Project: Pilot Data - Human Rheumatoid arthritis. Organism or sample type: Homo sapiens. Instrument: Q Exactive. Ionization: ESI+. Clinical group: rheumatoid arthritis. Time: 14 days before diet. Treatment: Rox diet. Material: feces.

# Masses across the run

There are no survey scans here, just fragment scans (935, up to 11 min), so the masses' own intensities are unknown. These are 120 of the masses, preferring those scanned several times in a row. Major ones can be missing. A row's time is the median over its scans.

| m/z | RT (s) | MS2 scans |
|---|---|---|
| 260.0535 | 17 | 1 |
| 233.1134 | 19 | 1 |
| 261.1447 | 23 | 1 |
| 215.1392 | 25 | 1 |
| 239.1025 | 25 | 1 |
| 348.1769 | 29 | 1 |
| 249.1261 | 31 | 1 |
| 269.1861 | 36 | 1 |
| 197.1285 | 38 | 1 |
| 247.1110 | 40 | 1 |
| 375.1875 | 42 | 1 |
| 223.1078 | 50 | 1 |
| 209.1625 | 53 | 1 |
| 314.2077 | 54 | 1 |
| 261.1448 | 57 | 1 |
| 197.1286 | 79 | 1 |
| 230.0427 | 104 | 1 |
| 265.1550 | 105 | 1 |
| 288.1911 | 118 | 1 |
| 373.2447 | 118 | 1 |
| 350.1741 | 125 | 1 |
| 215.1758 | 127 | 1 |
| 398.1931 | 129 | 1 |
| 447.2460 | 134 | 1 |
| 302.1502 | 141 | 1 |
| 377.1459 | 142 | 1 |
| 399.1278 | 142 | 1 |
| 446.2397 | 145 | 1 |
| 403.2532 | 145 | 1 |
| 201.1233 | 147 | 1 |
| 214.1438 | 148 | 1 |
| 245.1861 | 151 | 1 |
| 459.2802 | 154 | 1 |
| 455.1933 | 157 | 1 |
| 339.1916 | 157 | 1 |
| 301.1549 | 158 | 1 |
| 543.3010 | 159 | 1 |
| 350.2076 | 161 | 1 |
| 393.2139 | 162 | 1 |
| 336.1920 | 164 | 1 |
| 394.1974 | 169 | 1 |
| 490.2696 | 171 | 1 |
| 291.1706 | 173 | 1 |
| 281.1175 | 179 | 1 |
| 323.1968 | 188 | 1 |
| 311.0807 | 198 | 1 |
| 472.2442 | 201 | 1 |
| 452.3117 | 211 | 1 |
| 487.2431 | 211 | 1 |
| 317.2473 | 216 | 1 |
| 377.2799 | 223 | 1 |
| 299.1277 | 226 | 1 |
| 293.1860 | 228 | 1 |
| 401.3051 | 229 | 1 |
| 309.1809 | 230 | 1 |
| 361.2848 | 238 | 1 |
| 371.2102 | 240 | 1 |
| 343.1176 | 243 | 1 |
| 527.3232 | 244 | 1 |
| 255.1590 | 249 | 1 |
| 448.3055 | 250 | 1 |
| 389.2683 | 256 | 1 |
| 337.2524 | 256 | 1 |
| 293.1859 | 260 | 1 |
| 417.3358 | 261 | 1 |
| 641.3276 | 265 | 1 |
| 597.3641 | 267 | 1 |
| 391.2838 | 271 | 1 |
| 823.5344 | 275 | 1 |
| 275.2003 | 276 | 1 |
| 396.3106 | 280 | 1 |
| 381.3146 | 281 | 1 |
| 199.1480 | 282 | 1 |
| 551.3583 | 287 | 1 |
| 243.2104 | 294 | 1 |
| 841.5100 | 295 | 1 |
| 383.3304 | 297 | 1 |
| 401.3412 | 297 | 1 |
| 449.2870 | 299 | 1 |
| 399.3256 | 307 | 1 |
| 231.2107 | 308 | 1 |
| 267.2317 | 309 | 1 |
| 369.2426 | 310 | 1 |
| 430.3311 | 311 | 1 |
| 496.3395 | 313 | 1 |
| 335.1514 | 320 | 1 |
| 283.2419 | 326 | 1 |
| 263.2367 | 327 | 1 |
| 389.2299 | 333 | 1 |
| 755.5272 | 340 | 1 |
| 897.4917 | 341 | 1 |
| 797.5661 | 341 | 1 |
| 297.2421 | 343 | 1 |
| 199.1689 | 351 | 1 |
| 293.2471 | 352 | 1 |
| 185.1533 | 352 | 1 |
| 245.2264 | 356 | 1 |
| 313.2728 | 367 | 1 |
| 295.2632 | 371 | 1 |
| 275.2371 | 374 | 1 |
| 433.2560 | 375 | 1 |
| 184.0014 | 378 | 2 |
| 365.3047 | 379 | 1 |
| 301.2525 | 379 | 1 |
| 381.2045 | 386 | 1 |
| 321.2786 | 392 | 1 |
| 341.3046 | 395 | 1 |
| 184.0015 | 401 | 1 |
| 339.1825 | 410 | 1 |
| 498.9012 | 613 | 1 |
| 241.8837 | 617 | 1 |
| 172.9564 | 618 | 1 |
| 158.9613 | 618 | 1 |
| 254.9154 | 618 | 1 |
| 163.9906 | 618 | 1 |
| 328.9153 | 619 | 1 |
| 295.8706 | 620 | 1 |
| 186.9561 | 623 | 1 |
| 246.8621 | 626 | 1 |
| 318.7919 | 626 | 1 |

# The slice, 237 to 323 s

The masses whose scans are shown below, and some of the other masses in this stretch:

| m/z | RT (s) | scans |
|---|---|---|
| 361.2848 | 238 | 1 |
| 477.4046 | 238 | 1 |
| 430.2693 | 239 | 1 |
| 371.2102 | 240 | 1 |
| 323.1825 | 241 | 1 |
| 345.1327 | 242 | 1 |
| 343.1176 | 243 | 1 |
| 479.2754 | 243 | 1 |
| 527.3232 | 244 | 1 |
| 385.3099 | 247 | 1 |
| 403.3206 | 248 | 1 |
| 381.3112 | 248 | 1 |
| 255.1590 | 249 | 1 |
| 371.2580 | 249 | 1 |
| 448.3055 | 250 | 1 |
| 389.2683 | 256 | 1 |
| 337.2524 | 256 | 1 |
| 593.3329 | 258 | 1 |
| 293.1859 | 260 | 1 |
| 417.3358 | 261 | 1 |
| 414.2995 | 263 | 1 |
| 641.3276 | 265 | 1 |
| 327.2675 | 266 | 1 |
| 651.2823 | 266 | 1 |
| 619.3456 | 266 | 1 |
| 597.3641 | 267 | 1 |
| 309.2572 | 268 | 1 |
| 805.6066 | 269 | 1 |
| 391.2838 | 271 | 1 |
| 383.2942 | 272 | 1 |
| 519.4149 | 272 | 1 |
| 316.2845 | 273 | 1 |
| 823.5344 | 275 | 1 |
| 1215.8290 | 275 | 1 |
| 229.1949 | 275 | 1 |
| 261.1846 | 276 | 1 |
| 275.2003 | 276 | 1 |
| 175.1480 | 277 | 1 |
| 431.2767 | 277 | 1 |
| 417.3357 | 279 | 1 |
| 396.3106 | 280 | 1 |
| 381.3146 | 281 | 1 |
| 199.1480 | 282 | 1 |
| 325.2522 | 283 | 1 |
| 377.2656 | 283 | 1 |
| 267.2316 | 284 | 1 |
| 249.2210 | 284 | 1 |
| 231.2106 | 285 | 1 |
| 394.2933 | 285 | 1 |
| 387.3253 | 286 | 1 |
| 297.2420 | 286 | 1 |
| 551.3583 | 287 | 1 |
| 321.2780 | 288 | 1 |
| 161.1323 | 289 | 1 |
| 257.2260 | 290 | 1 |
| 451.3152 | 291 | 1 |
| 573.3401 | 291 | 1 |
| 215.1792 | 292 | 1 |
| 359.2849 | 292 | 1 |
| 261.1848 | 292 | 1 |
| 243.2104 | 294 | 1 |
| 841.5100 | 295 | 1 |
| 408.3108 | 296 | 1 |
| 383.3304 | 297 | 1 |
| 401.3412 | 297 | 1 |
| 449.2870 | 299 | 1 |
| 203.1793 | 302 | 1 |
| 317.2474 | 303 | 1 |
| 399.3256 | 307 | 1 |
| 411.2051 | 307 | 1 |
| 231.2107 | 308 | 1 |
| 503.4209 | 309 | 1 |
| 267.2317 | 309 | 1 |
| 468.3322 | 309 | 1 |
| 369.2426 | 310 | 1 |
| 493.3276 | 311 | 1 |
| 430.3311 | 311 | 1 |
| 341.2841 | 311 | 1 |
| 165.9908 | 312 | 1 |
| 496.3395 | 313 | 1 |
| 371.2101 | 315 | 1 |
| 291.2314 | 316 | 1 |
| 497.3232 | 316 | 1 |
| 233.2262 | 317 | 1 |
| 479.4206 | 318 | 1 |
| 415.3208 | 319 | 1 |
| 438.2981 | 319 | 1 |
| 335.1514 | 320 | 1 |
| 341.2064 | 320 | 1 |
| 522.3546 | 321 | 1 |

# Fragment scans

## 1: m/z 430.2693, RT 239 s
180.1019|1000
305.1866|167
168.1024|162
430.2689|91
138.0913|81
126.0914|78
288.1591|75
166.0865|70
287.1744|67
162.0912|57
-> Assigned ions: 305.1866 C17H25N2O3+, 180.1019 C10H14NO2+, 168.1024 C9H14NO2+. The ion is C24H36N3O4+. Estimated probability 0.96.

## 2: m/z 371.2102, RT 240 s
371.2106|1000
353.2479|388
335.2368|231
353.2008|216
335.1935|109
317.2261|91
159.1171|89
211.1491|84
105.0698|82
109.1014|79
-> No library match. No confident formula. Losses from the precursor: H2O to 353.2008. Fragments with one fitting formula: 159.1171 C12H15+, 109.1014 C8H13+, 105.0698 C8H9+.

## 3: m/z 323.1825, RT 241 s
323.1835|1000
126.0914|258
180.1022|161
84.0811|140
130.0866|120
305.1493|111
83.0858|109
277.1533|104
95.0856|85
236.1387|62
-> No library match. No confident formula. Fragments with one fitting formula: 130.0866 C6H12NO2+, 126.0914 C7H12NO+, 95.0856 C7H11+, 84.0811 C5H10N+, 83.0858 C6H11+. Possible markers: 84.0811 (lysine or pipecolate immonium).

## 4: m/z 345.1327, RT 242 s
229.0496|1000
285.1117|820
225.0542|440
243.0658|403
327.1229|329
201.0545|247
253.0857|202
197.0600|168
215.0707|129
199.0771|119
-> Peaks explained: 285.1117 C17H17O4+, 229.0496 C13H9O4+. The ion is C19H21O6+. Estimated probability 0.98.

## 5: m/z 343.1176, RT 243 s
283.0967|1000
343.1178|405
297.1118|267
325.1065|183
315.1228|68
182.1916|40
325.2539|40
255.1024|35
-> Assigned product ions: 297.1118 C18H17O4+, 283.0967 C17H15O4+. The ion is C19H19O6+. Estimated probability 1.00.

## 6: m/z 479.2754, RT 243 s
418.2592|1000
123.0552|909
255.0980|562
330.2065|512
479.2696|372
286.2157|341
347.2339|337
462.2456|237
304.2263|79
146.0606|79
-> Assigned ions: 418.2592 C24H36NO5+, 347.2339 C20H31N2O3+, 330.2065 C20H28NO3+, 286.2157 C19H28NO+, 255.0980 C11H15N2O5+, 123.0552 C6H7N2O+. Tentative composition C25H39N2O7+. Estimated probability 0.71.

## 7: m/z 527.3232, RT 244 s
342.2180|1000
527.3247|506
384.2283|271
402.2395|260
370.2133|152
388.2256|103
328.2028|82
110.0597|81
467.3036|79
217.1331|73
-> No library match. Ranked ion formulas (unconfirmed): C29H43N4O5+ 0.12.

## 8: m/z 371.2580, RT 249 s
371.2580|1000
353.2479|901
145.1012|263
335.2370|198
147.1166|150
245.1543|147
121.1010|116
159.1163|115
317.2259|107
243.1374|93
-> Peaks explained: 353.2479 C24H33O2+, 335.2370 C24H31O+, 147.1166 C11H15+, 145.1012 C11H13+. Tentatively 3-alpha-7-beta-12-keto, CC(CCC(=O)O)C1CCC2C3C(O)CC4CC(O)CCC4(C)C3CC(=O)C12C or a related isomer (C24H38O5, [M+H-2H2O]+). Estimated probability 0.64. Likely class: Steroids and steroid derivatives.
Chance of each structure: 0.40 3-alpha-7-beta-12-keto, CC(CCC(=O)O)C1CCC2C3C(O)CC4CC(O)CCC4(C)C3CC(=O)C12C as [M+H-2H2O]+ | 0.07 9(11),(5beta)-Cholenic acid-3alpha-ol-12-one, CC(CCC(=O)O)C1CCC2C3CCC4CC(O)CCC4(C)C3=CC(=O)C12C as [M+H-H2O]+ | 0.06 CC(CCC(=O)O)C1CCC2C3CCC4CC(O)CCC4(C)C3C(O)C(=O)C12C as [M+H-2H2O]+ | 0.47 something else

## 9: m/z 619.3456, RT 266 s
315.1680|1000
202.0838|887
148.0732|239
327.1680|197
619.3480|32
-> Fragment formulas: 327.1680 C17H24N2NaO3+, 315.1680 C16H24N2NaO3+, 202.0838 C10H13NNaO2+, 148.0732 C7H11NNaO+. [M+Na]+ of C33H48N4O6, probably Stercobilinogen, CCC1C(=O)NC(Cc2[nH]c(Cc3[nH]c(CC4NC(=O)C(C)C4CC)c(C)c3CCC(=O)O)c(CCC(=O)O)c2C)C1C. Estimated probability 0.77.
Chance of each structure for C33H48N4O6 [M+Na]+: 0.77 Stercobilinogen, CCC1C(=O)NC(Cc2[nH]c(Cc3[nH]c(CC4NC(=O)C(C)C4CC)c(C)c3CCC(=O)O)c(CCC(=O)O)c2C)C1C | 0.23 something else

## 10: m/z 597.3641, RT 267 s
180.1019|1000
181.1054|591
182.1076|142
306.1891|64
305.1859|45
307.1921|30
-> Comes out with scan 9, and together they fit one molecule, C33H48N4O6, as [M+Na]+ there and [M+H]+ here. Assigned ions: 305.1859 C17H25N2O3+, 180.1019 C10H14NO2+. Tentatively Stercobilinogen, CCC1C(=O)NC(Cc2[nH]c(Cc3[nH]c(CC4NC(=O)C(C)C4CC)c(C)c3CCC(=O)O)c(CCC(=O)O)c2C)C1C (C33H48N4O6, [M+H]+). Estimated probability 0.70.
Chance of each structure for C33H48N4O6 [M+H]+: 0.70 Stercobilinogen, CCC1C(=O)NC(Cc2[nH]c(Cc3[nH]c(CC4NC(=O)C(C)C4CC)c(C)c3CCC(=O)O)c(CCC(=O)O)c2C)C1C | 0.30 something else

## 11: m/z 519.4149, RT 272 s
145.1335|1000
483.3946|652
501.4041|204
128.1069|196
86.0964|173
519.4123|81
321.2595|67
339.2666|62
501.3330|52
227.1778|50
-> Fragment formulas: 501.4041 C31H53N2O3+, 483.3946 C31H51N2O2+, 145.1335 C7H17N2O+, 128.1069 C7H14NO+. Ion C31H55N2O4+, likely [M+H]+ of C31H54N2O4; structure open. Estimated probability 0.93.
Chance of each structure for C31H54N2O4 [M+H]+: 0.20 CC(=O)NCCCCCNC(=O)CCC(C)C1CCC2C3CCC4CC(O)CCC4(C)C3CC(O)C12C (in silico) | 0.04 CC(=O)NCCCCCNC(=O)CCC(C)C1CCC2C3CC(O)C4CC(O)CCC4(C)C3CCC12C (in silico) | 0.76 something else

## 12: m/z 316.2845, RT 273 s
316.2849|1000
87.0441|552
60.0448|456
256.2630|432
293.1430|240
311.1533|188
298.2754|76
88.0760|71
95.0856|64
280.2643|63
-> Assigned product ions: 87.0441 C4H7O2+, 60.0448 C2H6NO+. Ion C18H38NO3+, likely [M+H]+ of C18H37NO3; structure open. Estimated probability 0.87.
Chance of each structure for C18H37NO3 [M+H]+: 0.22 2-[dodecyl(2-hydroxyethyl)amino]ethyl acetate, CCCCCCCCCCCCN(CCO)CCOC(C)=O | 0.78 something else

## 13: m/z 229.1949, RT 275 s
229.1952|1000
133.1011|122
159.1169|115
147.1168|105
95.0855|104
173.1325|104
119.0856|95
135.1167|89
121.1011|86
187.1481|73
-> Fragments: 173.1325 C13H17+, 159.1169 C12H15+, 147.1168 C11H15+, 133.1011 C10H13+, 119.0856 C9H11+, 95.0855 C7H11+. The ion is C17H25+. Estimated probability 0.99.

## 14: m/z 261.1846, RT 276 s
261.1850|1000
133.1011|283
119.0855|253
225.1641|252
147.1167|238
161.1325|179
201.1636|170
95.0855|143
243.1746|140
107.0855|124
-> Peaks explained: 225.1641 C17H21+, 147.1167 C11H15+, 133.1011 C10H13+, 119.0855 C9H11+. The ion is C17H25O2+. Estimated probability 1.00.

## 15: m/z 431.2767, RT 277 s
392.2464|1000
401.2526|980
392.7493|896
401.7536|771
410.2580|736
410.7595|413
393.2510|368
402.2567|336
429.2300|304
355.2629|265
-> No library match. No confident formula.

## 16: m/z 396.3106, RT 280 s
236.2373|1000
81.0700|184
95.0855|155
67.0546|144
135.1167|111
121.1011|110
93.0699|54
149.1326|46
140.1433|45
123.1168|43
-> Fragments: 236.2373 C16H30N+, 95.0855 C7H11+, 81.0700 C6H9+. The ion is C23H42NO4+. Estimated probability 0.94.

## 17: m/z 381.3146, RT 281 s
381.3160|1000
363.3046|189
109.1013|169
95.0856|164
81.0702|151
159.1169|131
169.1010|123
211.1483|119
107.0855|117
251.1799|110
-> Assigned ions: 363.3046 C27H39+, 169.1010 C13H13+, 159.1169 C12H15+, 109.1013 C8H13+, 95.0856 C7H11+, 81.0702 C6H9+. The ion is C27H41O+. Estimated probability 1.00.

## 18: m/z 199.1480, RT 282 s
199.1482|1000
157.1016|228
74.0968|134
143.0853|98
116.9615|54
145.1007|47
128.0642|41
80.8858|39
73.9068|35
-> The ion is C15H19+. This scan alone may not settle the call. Estimated probability 0.98.

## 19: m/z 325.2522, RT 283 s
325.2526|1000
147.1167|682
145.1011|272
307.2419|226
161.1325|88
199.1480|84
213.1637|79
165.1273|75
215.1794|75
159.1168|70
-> Assigned product ions: 307.2419 C23H31+, 161.1325 C12H17+, 147.1167 C11H15+, 145.1011 C11H13+. The ion is C23H33O+. Estimated probability 0.99.

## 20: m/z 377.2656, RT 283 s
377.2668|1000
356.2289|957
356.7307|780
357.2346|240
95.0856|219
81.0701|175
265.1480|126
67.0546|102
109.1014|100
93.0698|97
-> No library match. No confident formula. Fragments with one fitting formula: 109.1014 C8H13+, 95.0856 C7H11+, 93.0698 C7H9+, 81.0701 C6H9+, 67.0546 C5H7+.

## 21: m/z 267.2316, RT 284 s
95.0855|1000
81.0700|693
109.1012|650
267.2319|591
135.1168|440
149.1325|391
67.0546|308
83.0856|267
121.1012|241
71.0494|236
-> Assigned ions: 109.1012 C8H13+, 95.0855 C7H11+, 81.0700 C6H9+. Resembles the [M+H]+ spectrum of FA 20:2 (m/z 309.2788); the precursor differs by -C3H6. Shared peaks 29, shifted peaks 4. Formula C17H30O2, [M+H]+. Reads as C3H6 fewer (shorter chain). The link is tentative.

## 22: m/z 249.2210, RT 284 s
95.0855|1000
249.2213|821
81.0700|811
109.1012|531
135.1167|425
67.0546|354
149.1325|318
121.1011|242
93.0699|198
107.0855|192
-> Elutes with scan 21, and together they fit one molecule, C17H30O2, as [M+H]+ there and [M+H-H2O]+ here. The ion is then C17H29O+.

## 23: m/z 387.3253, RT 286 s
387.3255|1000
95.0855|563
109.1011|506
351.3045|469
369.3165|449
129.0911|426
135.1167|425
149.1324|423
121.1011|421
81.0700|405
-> Fragment formulas: 369.3165 C26H41O+, 109.1011 C8H13+, 95.0855 C7H11+. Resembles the [M+H-H2O]+ spectrum of 24(S)-hydroxycholesterol (CC(C)C(O)CCC(C)C1CCC2C3CC=C4CC(O)CCC4(C)C3CCC12C, m/z 385.3465); the precursor differs by +O -CH2. (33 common, 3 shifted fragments) That gives C26H43O2+. The link is tentative.

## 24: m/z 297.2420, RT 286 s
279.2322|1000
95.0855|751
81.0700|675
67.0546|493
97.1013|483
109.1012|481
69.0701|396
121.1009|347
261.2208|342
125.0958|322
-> Peaks explained: 279.2322 C18H31O2+, 109.1012 C8H13+, 97.1013 C7H13+, 95.0855 C7H11+, 81.0700 C6H9+, 67.0546 C5H7+. The ion is C18H33O3+. Estimated probability 1.00.

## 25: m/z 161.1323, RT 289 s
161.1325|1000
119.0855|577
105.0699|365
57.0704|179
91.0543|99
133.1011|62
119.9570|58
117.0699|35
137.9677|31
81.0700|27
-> Assigned ions: 119.0855 C9H11+, 105.0699 C8H9+, 91.0543 C7H7+, 57.0704 C4H9+. The ion is C12H17+. Estimated probability 1.00.

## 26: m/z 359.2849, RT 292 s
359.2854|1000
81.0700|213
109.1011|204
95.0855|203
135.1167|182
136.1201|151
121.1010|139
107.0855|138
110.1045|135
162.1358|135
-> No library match. No confident formula. Fragments with one fitting formula: 135.1167 C10H15+, 121.1010 C9H13+, 109.1011 C8H13+, 95.0855 C7H11+, 81.0700 C6H9+.

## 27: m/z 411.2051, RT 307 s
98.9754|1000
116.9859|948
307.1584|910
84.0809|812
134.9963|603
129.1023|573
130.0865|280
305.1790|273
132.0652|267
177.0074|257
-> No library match. Ranked ion formulas (unconfirmed): C19H31N4O4S+ 0.09. Fragments with one fitting formula: 132.0652 C5H10NO3+, 130.0865 C6H12NO2+, 129.1023 C6H13N2O+, 84.0809 C5H10N+. Possible markers: 84.0809 (lysine or pipecolate immonium).

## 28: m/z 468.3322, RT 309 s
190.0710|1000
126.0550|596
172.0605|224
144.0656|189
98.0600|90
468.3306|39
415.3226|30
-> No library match. No confident formula. Fragments with one fitting formula: 144.0656 C6H10NO3+, 126.0550 C6H8NO2+, 98.0600 C5H8NO+.

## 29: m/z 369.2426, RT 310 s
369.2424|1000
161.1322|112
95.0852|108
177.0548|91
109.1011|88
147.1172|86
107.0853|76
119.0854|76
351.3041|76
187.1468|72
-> Assigned product ions: 161.1322 C12H17+, 95.0852 C7H11+. Tentative composition C24H33O3+. Estimated probability 0.77.

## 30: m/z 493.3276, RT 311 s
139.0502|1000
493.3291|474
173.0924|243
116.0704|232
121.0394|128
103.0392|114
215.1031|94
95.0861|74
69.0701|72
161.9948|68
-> Fragment formulas: 173.0924 C7H13N2O3+, 139.0502 C6H7N2O2+, 116.0704 C5H10NO2+. Tentative composition C27H45N2O6+. Estimated probability 0.59.

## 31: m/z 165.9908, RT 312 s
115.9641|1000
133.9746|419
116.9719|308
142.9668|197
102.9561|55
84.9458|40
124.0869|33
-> Reads as inorganic or metal-containing ion. Estimated probability 0.80.

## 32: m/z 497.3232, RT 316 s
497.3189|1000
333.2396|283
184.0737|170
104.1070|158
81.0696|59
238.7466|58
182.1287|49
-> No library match. No confident formula. Fragments with one fitting formula: 104.1070 C5H14NO+, 81.0696 C6H9+. Possible markers: 104.1070 (choline).

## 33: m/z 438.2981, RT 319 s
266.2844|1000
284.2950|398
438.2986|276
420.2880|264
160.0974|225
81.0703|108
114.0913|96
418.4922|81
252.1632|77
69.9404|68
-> Fragments: 420.2880 C21H43NO5P+, 284.2950 C18H38NO+, 266.2844 C18H36N+, 160.0974 C7H14NO3+. Probably LPE O-16:1, C21H44NO6P, as [M+H]+. Estimated probability 0.89.

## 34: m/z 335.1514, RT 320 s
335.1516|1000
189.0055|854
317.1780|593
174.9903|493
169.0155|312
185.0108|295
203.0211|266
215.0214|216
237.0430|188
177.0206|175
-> Reads as nickel adduct ion (NiC16H27N3O+). Estimated probability 0.84.

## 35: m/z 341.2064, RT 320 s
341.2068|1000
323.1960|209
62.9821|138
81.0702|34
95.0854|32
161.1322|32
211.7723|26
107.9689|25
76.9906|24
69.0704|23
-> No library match. No confident formula. Losses from the precursor: H2O to 323.1960. Fragments with one fitting formula: 161.1322 C12H17+, 95.0854 C7H11+, 81.0702 C6H9+, 69.0704 C5H9+.

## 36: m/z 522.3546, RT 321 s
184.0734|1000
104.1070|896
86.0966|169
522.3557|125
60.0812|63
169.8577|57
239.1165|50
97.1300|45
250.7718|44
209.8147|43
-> Assigned ions: 184.0734 C5H15NO4P+, 104.1070 C5H14NO+, 86.0966 C5H12N+, 60.0812 C3H10N+. LPC 18:1, C26H52NO7P, [M+H]+; lysophosphatidylcholine by its class-specific fragments. The chain is known only by its carbons and double bonds.

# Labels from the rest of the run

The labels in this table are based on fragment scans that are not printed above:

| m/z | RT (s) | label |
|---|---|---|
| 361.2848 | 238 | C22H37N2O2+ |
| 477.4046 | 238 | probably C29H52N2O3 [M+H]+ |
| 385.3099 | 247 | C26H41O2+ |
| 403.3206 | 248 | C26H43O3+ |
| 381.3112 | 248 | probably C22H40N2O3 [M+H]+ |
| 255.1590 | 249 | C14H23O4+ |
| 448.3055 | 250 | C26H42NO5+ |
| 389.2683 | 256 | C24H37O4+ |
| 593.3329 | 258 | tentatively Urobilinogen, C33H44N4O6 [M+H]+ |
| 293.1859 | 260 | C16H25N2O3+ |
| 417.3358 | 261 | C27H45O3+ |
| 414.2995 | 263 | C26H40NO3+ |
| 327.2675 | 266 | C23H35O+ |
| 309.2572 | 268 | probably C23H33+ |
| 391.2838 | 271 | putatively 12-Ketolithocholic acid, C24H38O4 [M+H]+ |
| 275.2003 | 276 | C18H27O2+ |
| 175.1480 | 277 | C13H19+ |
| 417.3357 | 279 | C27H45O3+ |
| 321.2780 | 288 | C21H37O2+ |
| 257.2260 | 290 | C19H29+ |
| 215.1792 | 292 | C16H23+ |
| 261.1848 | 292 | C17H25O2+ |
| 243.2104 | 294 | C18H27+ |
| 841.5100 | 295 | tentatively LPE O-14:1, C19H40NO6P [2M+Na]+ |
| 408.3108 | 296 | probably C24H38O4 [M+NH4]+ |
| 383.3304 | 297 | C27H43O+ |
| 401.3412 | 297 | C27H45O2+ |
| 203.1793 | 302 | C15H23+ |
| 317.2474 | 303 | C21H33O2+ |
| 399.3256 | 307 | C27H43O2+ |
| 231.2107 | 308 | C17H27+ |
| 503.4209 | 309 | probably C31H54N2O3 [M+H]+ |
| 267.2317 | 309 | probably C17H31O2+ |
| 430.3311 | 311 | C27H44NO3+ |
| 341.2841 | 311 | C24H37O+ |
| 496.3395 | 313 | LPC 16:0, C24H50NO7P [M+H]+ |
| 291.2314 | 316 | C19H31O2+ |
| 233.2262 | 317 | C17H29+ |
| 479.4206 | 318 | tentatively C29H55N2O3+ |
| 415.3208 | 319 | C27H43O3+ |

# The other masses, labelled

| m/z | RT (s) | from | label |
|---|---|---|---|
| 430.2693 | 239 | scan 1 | C24H36N3O4+ |
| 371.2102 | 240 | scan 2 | unknown |
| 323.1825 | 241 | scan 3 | unknown |
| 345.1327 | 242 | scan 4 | C19H21O6+ |
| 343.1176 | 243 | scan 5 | C19H19O6+ |
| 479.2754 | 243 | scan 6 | tentatively C25H39N2O7+ |
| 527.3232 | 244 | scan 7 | unknown |
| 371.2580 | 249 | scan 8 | tentatively 3-alpha-7-beta-12-keto or an isomer, C24H38O5 [M+H-2H2O]+ |
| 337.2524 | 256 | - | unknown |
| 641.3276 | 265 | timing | probably [M+2Na-H]+ of the molecule that gives 619.3456 (likely Stercobilinogen) |
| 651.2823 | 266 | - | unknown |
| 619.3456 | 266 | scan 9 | likely Stercobilinogen, C33H48N4O6 [M+Na]+ |
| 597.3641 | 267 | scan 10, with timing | probably [M+H]+ of the molecule that gives 619.3456 (likely Stercobilinogen) |
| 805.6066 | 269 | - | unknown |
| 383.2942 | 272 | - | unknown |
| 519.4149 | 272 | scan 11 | probably C31H54N2O4 [M+H]+ |
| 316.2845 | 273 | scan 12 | probably C18H37NO3 [M+H]+ |
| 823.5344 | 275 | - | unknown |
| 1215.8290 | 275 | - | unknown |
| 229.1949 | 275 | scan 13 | C17H25+ |
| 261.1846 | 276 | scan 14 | C17H25O2+ |
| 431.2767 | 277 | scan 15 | unknown |
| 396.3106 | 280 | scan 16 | C23H42NO4+ |
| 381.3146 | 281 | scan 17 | C27H41O+ |
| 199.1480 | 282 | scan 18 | probably C15H19+ |
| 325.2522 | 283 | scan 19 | C23H33O+ |
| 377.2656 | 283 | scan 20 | unknown |
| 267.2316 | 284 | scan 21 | probably C17H30O2 [M+H]+ |
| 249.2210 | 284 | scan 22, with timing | probably [M+H-H2O]+ of the molecule that gives 267.2316 (C17H30O2) |
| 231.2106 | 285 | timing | probably [M+H-2H2O]+ of the molecule that gives 267.2316 (C17H30O2) |
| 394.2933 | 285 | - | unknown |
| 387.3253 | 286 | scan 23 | C26H43O2+ |
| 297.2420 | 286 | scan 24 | C18H33O3+ |
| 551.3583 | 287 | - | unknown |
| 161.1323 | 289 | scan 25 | C12H17+ |
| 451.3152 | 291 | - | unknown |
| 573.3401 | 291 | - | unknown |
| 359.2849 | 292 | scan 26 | unknown |
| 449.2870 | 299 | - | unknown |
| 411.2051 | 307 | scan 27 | unknown |
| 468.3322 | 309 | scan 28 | unknown |
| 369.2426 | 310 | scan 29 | tentatively C24H33O3+ |
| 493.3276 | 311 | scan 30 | tentatively C27H45N2O6+ |
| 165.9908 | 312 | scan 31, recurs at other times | probably an inorganic or metal-containing ion (perhaps background, or a peak's tail) |
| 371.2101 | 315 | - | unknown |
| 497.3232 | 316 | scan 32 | unknown |
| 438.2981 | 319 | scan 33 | likely LPE O-16:1, C21H44NO6P [M+H]+ |
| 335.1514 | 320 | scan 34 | probably a nickel adduct ion |
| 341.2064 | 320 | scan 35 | unknown |
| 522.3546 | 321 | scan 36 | LPC 18:1, C26H52NO7P [M+H]+ |

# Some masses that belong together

- At 266 s, 3 masses probably come from one molecule, likely Stercobilinogen (C33H48N4O6): 619.3456 [M+Na]+, 597.3641 [M+H]+ and 641.3276 [M+2Na-H]+.
- At 284 s, 3 masses probably come from one molecule, C17H30O2: 267.2316 [M+H]+, 249.2210 [M+H-H2O]+ and 231.2106 [M+H-2H2O]+.